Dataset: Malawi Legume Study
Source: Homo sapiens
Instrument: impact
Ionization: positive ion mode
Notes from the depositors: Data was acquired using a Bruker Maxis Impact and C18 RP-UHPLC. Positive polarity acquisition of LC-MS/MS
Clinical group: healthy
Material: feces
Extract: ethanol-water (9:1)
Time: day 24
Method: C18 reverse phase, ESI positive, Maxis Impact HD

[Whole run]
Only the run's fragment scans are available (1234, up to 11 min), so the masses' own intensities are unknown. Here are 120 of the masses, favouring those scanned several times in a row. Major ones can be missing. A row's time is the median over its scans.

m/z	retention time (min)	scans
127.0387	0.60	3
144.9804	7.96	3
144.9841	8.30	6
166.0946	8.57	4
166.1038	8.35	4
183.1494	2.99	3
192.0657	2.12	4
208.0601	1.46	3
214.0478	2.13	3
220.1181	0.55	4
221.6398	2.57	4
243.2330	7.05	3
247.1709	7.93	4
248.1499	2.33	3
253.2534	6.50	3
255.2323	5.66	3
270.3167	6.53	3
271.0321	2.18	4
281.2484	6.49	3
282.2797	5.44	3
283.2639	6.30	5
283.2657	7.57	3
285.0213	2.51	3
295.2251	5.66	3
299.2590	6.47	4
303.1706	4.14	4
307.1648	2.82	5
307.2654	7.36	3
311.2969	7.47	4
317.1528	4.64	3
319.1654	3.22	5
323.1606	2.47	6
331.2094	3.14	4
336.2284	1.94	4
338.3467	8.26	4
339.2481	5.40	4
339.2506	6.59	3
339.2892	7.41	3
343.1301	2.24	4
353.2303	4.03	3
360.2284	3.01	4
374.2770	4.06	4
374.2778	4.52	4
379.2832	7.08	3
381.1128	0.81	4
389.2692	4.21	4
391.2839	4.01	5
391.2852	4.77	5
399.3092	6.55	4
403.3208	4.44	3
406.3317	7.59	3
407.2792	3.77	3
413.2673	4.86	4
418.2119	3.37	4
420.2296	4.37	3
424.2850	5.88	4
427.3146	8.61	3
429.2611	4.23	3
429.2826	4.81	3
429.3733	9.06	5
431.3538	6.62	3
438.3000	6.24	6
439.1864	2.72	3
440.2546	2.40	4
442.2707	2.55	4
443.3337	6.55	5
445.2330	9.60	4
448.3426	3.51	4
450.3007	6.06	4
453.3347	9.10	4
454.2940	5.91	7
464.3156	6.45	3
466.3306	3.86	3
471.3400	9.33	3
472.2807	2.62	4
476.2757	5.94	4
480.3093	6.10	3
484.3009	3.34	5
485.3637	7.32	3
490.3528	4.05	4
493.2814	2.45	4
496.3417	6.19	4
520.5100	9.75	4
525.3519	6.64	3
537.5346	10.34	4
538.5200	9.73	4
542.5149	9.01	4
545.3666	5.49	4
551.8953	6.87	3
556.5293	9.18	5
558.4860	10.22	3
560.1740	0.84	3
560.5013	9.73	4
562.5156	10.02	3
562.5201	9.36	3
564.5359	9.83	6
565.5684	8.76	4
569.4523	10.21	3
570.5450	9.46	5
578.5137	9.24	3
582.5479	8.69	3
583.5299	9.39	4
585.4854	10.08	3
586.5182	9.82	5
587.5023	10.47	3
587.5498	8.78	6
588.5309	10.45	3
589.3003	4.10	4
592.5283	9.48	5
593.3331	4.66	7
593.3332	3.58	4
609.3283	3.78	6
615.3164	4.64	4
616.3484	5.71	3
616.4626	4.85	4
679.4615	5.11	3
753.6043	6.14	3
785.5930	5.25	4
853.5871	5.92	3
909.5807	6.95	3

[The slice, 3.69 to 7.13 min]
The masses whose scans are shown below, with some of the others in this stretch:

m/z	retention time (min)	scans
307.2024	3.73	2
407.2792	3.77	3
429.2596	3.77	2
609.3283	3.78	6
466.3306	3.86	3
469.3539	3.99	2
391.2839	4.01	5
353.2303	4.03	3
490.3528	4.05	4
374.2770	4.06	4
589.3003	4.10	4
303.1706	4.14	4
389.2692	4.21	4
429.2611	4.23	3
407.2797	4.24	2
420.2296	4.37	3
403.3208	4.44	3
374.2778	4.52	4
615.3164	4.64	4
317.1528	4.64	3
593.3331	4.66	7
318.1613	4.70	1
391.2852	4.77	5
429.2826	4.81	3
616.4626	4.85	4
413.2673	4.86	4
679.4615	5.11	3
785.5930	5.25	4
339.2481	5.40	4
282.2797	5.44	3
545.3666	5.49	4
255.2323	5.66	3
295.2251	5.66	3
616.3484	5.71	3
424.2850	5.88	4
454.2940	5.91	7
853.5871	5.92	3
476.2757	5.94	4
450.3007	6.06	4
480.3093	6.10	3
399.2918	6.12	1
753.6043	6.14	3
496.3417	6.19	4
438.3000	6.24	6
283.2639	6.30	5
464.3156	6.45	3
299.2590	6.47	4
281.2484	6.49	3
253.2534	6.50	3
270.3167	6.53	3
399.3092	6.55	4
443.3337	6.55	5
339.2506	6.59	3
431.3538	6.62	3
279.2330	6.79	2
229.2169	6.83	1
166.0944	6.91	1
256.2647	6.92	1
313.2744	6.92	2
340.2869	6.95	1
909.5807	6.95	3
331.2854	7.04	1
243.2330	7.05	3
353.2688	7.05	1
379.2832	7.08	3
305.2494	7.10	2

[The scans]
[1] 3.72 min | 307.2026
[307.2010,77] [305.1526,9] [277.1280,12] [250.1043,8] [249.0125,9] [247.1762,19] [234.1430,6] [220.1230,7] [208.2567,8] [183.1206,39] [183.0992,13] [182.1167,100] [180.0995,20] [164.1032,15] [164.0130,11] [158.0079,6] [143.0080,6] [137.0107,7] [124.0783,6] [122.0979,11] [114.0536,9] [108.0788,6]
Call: Best ion formula, uncertain: C17H27N2O3+. A better scan would help confirm this.

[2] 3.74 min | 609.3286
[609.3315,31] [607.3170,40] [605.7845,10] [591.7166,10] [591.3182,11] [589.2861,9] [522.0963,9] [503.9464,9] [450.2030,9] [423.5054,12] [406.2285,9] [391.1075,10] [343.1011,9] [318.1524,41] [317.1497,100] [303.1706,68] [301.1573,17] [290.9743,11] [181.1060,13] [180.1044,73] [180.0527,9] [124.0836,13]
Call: Best ion formula, uncertain: C33H45N4O7+. A better scan would help confirm this.
Ranked candidates for C33H44N4O7 [M+H]+:
  CCC1=C(C)C(Cc2[nH]c(Cc3[nH]c(CC4NC(=O)C(C)=C4CCO)c(C)c3CCC(=O)O)c(CCC(=O)O)c2C)NC1=O 0.10
  none of these 0.90
Fragment ions:
  303.1706 = C17H23N2O3+
  317.1497 = C17H21N2O4+
  591.3182 = C33H43N4O6+ (H2O lost)
  609.3315 = C33H45N4O7+ (precursor)

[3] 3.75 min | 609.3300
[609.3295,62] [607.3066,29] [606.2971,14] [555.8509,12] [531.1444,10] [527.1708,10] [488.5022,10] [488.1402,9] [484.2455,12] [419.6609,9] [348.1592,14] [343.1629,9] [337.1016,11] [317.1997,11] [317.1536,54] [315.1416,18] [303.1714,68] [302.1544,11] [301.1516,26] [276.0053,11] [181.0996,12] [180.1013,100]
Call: Best ion formula, uncertain: C33H45N4O7+. A better scan would help confirm this.
Fragment ions:
  180.1013 = C10H14NO2+
  301.1516 = C12H21N4O5+
  303.1714 = C17H23N2O3+
  317.1536 = C22H21O2+
  337.1016 = C15H17N2O7+
  348.1592 = C22H22NO3+
  609.3295 = C33H45N4O7+ (precursor)

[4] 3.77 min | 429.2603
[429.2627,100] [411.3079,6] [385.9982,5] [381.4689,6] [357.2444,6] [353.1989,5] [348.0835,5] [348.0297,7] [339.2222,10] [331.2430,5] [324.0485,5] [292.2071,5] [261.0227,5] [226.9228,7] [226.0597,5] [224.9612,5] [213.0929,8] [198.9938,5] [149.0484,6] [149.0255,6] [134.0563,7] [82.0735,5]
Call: Ion formula C24H38NaO5+; adduct and structure open. Another ion of the same compound would help confirm this.

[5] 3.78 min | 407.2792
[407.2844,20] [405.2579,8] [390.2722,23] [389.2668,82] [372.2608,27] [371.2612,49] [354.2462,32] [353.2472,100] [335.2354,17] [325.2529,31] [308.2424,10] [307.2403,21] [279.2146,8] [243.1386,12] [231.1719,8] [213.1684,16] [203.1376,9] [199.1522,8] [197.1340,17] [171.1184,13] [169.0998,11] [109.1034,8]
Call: Tentatively 3-alpha-7-beta-12-keto, CC(CCC(=O)O)C1CCC2C3C(O)CC4CC(O)CCC4(C)C3CC(=O)C12C (C24H38O5, [M+H]+).
Ranked candidates for C24H38O5 [M+H]+:
  3-alpha-7-beta-12-keto, CC(CCC(=O)O)C1CCC2C3C(O)CC4CC(O)CCC4(C)C3CC(=O)C12C 0.55
  3alpha,12beta-Dihydroxy-11-oxo-5beta-cholan-24-oic Acid, CC(CCC(=O)O)C1CCC2C3CCC4CC(O)CCC4(C)C3C(=O)C(O)C12C 0.05
  CC(CCC(=O)O)C1CC(=O)C2C3CCC4CC(O)CCC4(C)C3CC(O)C12C 0.04
  none of these 0.36
Fragment ions:
  197.1340 = C15H17+
  279.2146 = C14H31O5+
  307.2403 = C23H31+
  325.2529 = C23H33O+
  335.2354 = C24H31O+
  353.2472 = C24H33O2+ (3 H2O lost)
  371.2612 = C24H35O3+ (2 H2O lost)
  389.2668 = C24H37O4+ (H2O lost)

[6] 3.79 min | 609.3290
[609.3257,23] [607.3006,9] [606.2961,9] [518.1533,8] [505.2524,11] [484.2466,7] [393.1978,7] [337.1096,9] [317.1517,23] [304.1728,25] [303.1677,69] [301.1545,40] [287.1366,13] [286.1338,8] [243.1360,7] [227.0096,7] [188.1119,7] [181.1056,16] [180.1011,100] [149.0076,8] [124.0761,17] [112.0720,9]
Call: Best ion formula, uncertain: C33H45N4O7+. Likely class: Tetrapyrroles and derivatives.
Fragment ions:
  124.0761 = C7H10NO+
  149.0076 = C4H5O6+
  180.1011 = C10H14NO2+
  286.1338 = C19H16N3+
  301.1545 = C17H21N2O3+
  303.1677 = C12H23N4O5+
  337.1096 = C20H17O5+
  609.3257 = C33H45N4O7+ (precursor)

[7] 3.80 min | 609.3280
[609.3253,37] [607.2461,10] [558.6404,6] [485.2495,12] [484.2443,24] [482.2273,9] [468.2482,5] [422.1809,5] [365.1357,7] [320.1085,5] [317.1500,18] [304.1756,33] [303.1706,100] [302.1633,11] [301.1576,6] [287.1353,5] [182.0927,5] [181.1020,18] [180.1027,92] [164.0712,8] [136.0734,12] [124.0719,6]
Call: Best ion formula, uncertain: C33H45N4O7+. A better scan would help confirm this.
Fragment ions:
  164.0712 = C9H10NO2+
  180.1027 = C10H14NO2+
  181.1020 = C14H13+
  182.0927 = C8H12N3O2+
  287.1353 = C11H19N4O5+
  303.1706 = C17H23N2O3+
  317.1500 = C17H21N2O4+
  320.1085 = C23H14NO+
  468.2482 = C26H34N3O5+
  482.2273 = C26H32N3O6+
  484.2443 = C26H34N3O6+
  609.3253 = C33H45N4O7+ (precursor)

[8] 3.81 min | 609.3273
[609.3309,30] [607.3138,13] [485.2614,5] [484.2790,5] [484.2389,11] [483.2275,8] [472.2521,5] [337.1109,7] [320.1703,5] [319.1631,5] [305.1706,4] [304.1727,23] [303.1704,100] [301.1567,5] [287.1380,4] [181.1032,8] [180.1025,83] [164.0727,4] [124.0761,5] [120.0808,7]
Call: Ion C33H45N4O7+, likely [M+H]+ of C33H44N4O7; structure open. A better scan would help confirm this.
Ranked candidates for C33H44N4O7 [M+H]+:
  CCC1=C(C)C(Cc2[nH]c(Cc3[nH]c(CC4NC(=O)C(C)=C4CCO)c(C)c3CCC(=O)O)c(CCC(=O)O)c2C)NC1=O 0.22
  CC=C1C(=O)NC(Cc2[nH]c(Cc3[nH]c(=CC4NC(=O)C(C)C4CC)c(=CO)c3CCC(=O)O)c(CCC(=O)O)c2C)C1C 0.03
  CCC1C(=O)NC(Cc2[nH]c(Cc3[nH]c(C=C4NC(=O)C(C)C4CC)c(C)c3CCC(=O)O)c(CCC(=O)O)c2C)C1=CO 0.03
  none of these 0.72
Fragment ions:
  120.0808 = C8H10N+
  124.0761 = C7H10NO+
  180.1025 = C10H14NO2+
  287.1380 = C16H19N2O3+
  303.1704 = C17H23N2O3+
  305.1706 = C13H25N2O6+
  320.1703 = C14H26NO7+
  472.2521 = C30H34NO4+
  484.2790 = C27H38N3O5+
  485.2614 = C27H37N2O6+
  609.3309 = C33H45N4O7+ (precursor)

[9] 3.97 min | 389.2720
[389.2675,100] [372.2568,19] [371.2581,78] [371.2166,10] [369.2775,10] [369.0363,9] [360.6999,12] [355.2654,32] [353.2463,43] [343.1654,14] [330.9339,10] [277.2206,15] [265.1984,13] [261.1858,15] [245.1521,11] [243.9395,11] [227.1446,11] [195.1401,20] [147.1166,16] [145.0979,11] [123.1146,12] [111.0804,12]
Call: Ion formula C24H37O4+; adduct and structure open. A better scan would help confirm this.

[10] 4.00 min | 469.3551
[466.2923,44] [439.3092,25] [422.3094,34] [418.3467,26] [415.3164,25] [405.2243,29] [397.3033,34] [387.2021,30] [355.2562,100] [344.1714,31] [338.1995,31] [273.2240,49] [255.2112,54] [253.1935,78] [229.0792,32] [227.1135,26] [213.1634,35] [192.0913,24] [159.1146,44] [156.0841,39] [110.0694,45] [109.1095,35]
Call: Best ion formula, uncertain: C27H49O6+. A better scan would help confirm this. Much of the strong signal is not assigned to this ion.

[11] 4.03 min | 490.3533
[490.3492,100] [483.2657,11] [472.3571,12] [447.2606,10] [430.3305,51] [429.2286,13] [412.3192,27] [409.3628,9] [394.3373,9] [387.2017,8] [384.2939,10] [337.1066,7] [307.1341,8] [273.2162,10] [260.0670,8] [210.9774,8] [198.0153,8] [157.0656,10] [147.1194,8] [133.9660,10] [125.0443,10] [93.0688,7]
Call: Best ion formula, uncertain: C29H48NO5+.

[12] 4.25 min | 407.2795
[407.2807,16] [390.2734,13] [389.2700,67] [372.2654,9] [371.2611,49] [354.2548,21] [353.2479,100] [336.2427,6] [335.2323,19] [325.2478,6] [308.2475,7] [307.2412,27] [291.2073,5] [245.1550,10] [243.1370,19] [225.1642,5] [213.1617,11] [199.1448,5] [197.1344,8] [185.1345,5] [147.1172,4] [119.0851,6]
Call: Tentative: 3-alpha-7-beta-12-keto (C24H38O5, [M+H]+), CC12C(=O)CC3C(C(O)CC4CC(O)CCC43C)C1CCC2C(C)CCC(=O)O, or a close isomer. Ambiguous: 7-Ketodeoxycholic acid (CC(CCC(=O)O)C1CCC2C3C(=O)CC4CC(O)CCC4(C)C3CC(O)C12C) fits too.
Fragment ions:
  119.0851 = C9H11+
  147.1172 = C11H15+
  245.1550 = C16H21O2+
  307.2412 = C23H31+
  353.2479 = C24H33O2+ (3 H2O lost)
  371.2611 = C24H35O3+ (2 H2O lost)
  389.2700 = C24H37O4+ (H2O lost)
  407.2807 = C24H39O5+ (precursor)

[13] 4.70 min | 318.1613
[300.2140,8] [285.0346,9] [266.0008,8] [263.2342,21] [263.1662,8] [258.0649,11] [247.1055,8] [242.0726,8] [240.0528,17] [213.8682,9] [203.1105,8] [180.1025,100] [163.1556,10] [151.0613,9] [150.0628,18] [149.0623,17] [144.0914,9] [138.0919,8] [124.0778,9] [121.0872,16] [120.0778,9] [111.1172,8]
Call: Fragments with one fitting formula: 163.1556 C6H19N4O+, 111.1172 C8H15+. No formula scored well. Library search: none.

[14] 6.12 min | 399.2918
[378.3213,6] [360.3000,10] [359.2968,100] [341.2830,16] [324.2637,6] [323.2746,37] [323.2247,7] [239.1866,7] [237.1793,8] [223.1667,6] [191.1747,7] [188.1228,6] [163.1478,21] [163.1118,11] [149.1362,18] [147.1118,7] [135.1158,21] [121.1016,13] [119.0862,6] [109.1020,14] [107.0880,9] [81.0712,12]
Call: Fragments with one fitting formula: 147.1118 C6H15N2O2+, 121.1016 C9H13+, 119.0862 C9H11+, 109.1020 C8H13+. Candidate ion formulas, none certain: C26H39O3+, score 0.32. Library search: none.

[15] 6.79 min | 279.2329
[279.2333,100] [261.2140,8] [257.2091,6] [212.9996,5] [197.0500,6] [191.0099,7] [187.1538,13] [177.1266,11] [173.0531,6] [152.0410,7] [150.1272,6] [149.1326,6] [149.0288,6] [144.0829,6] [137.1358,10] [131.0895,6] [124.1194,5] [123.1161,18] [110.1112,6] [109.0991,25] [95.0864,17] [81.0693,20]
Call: Ion formula C18H31O2+; adduct and structure open.

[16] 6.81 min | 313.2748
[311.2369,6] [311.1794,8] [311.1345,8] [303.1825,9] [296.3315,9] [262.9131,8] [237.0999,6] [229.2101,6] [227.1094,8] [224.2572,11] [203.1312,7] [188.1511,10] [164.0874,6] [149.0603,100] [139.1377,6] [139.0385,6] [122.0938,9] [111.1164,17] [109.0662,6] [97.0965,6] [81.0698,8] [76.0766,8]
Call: Best ion formula, uncertain: C19H37O3+.

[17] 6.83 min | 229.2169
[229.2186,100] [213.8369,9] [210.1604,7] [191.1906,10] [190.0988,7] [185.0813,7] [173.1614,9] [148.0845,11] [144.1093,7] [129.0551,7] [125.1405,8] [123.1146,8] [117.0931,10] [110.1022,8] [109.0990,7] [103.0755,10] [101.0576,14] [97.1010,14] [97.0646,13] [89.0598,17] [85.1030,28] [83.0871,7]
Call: Fragments with one fitting formula: 97.1010 C7H13+, 89.0598 C4H9O2+. Commonly read as 89.0598 (polyethylene glycol unit), though other structures fit. No formula scored well. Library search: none.

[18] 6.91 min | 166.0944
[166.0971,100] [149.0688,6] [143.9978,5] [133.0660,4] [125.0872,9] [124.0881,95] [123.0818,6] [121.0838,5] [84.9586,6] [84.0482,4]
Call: Candidate ion formulas, none certain: C6H13N3NaO+, score 0.10. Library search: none.

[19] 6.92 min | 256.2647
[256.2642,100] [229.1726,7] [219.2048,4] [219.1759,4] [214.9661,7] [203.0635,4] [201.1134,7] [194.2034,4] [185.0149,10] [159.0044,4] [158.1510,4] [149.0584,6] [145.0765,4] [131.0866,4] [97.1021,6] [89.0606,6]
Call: Ion formula C16H34NO+; adduct and structure open. A better scan would help confirm this.

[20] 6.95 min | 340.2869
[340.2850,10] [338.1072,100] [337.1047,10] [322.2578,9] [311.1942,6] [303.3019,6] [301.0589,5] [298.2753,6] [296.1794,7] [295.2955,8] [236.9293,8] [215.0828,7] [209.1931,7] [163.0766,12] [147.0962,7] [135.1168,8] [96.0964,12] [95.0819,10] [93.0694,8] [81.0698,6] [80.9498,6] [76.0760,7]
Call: Ion formula C20H38NO3+; adduct and structure open. A better scan would help confirm this. Much of the strong signal is not assigned to this ion.

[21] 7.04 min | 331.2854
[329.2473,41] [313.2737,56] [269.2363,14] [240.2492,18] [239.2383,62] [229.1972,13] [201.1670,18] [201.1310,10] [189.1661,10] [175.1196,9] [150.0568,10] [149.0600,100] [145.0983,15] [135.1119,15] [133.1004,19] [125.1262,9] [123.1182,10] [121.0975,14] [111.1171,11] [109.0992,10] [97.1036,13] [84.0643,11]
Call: Ion formula C19H39O4+; adduct and structure open.

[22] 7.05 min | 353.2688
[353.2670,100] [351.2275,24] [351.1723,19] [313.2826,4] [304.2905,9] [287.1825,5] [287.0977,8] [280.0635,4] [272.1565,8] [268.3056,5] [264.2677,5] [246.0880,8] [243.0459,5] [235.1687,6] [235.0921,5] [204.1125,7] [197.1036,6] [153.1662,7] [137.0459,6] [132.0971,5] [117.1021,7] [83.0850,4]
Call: Best ion formula, uncertain: C21H37O4+. A better scan would help confirm this.

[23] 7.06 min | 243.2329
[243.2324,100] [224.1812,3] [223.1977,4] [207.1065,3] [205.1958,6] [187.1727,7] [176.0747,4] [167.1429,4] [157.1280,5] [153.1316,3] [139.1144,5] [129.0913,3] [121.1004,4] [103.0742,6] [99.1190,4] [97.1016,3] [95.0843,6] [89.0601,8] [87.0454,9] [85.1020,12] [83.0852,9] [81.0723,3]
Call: Ion formula C15H31O2+; adduct and structure open.

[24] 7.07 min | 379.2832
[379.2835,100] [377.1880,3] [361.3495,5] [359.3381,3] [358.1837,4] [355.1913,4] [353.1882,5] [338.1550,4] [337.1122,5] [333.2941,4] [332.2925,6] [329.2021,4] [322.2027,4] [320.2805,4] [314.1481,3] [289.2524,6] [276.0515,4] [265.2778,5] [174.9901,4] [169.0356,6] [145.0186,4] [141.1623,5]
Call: Best ion formula, uncertain: C23H39O4+. A better scan would help confirm this.

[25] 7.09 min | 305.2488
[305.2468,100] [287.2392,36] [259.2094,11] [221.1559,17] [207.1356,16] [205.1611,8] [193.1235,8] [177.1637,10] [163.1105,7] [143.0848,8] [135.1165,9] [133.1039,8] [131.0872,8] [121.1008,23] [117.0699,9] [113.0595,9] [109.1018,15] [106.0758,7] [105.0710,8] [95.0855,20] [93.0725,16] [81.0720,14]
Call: Tentatively the lipid FA 20:4 (C20H32O2, [M+H]+).
Fragment ions:
  95.0855 = C7H11+
  105.0710 = C8H9+
  109.1018 = C8H13+
  113.0595 = C6H9O2+
  117.0699 = C9H9+
  121.1008 = C9H13+
  135.1165 = C10H15+
  143.0848 = C11H11+
  177.1637 = C13H21+
  193.1235 = C12H17O2+
  287.2392 = C20H31O+ (H2O lost)
  305.2468 = C20H33O2+ (precursor)

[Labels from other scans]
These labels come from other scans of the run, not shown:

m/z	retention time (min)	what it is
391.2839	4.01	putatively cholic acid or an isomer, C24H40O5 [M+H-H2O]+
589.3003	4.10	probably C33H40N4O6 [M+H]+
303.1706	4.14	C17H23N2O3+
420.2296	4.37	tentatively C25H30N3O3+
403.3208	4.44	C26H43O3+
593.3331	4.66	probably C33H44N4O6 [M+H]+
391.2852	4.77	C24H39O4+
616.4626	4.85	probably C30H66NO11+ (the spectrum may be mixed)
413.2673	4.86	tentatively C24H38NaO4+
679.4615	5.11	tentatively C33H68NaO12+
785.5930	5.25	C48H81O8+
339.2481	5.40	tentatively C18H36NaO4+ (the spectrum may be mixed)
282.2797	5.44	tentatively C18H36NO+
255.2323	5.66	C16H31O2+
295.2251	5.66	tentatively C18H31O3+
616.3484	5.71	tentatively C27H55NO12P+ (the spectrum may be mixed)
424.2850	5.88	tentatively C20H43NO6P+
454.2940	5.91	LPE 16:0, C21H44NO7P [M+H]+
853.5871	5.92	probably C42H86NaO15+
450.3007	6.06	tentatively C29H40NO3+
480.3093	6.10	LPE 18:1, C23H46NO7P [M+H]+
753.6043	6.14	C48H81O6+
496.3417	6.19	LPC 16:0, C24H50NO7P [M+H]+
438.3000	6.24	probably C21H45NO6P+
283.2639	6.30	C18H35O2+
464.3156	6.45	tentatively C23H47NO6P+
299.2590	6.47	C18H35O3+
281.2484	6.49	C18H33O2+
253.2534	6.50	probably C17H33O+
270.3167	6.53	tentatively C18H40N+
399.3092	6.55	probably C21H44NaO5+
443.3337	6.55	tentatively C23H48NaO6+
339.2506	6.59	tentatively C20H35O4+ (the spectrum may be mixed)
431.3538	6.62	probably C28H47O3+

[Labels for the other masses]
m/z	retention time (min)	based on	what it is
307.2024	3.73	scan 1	tentatively C17H27N2O3+
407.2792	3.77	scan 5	tentatively 3-alpha-7-beta-12-keto, C24H38O5 [M+H]+
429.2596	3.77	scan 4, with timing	probably [M+Na]+ of the molecule that gives 407.2792 (tentatively 3-alpha-7-beta-12-keto)
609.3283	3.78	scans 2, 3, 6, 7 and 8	probably C33H44N4O7 [M+H]+
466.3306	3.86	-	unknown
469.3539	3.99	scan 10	tentatively C27H49O6+ (the spectrum may be mixed)
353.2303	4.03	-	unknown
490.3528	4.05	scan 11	tentatively C29H48NO5+
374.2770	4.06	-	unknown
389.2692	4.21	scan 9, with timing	probably [M+H-H2O]+ of the molecule that gives 407.2797 (tentatively 3-alpha-7-beta-12-keto or an isomer)
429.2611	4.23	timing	probably [M+Na]+ of the molecule that gives 407.2797 (tentatively 3-alpha-7-beta-12-keto or an isomer)
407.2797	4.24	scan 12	tentatively 3-alpha-7-beta-12-keto or an isomer, C24H38O5 [M+H]+
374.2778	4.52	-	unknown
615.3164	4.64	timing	probably [M+Na]+ of the molecule that gives 593.3331 (C33H44N4O6)
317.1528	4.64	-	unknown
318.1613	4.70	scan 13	unknown
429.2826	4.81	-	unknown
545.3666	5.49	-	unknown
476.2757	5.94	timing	probably [M+Na]+ of the molecule that gives 454.2940 (LPE 16:0)
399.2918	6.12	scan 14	unknown
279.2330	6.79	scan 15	probably C18H31O2+
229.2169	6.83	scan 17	unknown
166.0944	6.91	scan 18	unknown
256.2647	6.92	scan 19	probably C16H34NO+
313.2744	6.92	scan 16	tentatively C19H37O3+
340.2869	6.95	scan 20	probably C20H38NO3+ (the spectrum may be mixed)
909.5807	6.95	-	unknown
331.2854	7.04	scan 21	probably C19H39O4+
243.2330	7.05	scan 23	probably C15H31O2+
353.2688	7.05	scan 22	tentatively C21H37O4+
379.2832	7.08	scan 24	tentatively C23H39O4+
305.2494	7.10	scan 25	tentatively FA 20:4, C20H32O2 [M+H]+

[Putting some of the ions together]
- At 3.77 min, 2 masses probably come from one molecule, tentatively 3-alpha-7-beta-12-keto (C24H38O5): 407.2792 [M+H]+ and 429.2596 [M+Na]+.
- At 4.24 min, 3 masses probably come from one molecule, tentatively 3-alpha-7-beta-12-keto or an isomer (C24H38O5): 407.2797 [M+H]+, 429.2611 [M+Na]+ and 389.2692 [M+H-H2O]+.
- At 4.66 min, 2 masses probably come from one molecule, C33H44N4O6: 593.3331 [M+H]+ and 615.3164 [M+Na]+.
- At 5.91 min, 2 masses probably come from one molecule, LPE 16:0 (C21H44NO7P): 454.2940 [M+H]+ and 476.2757 [M+Na]+.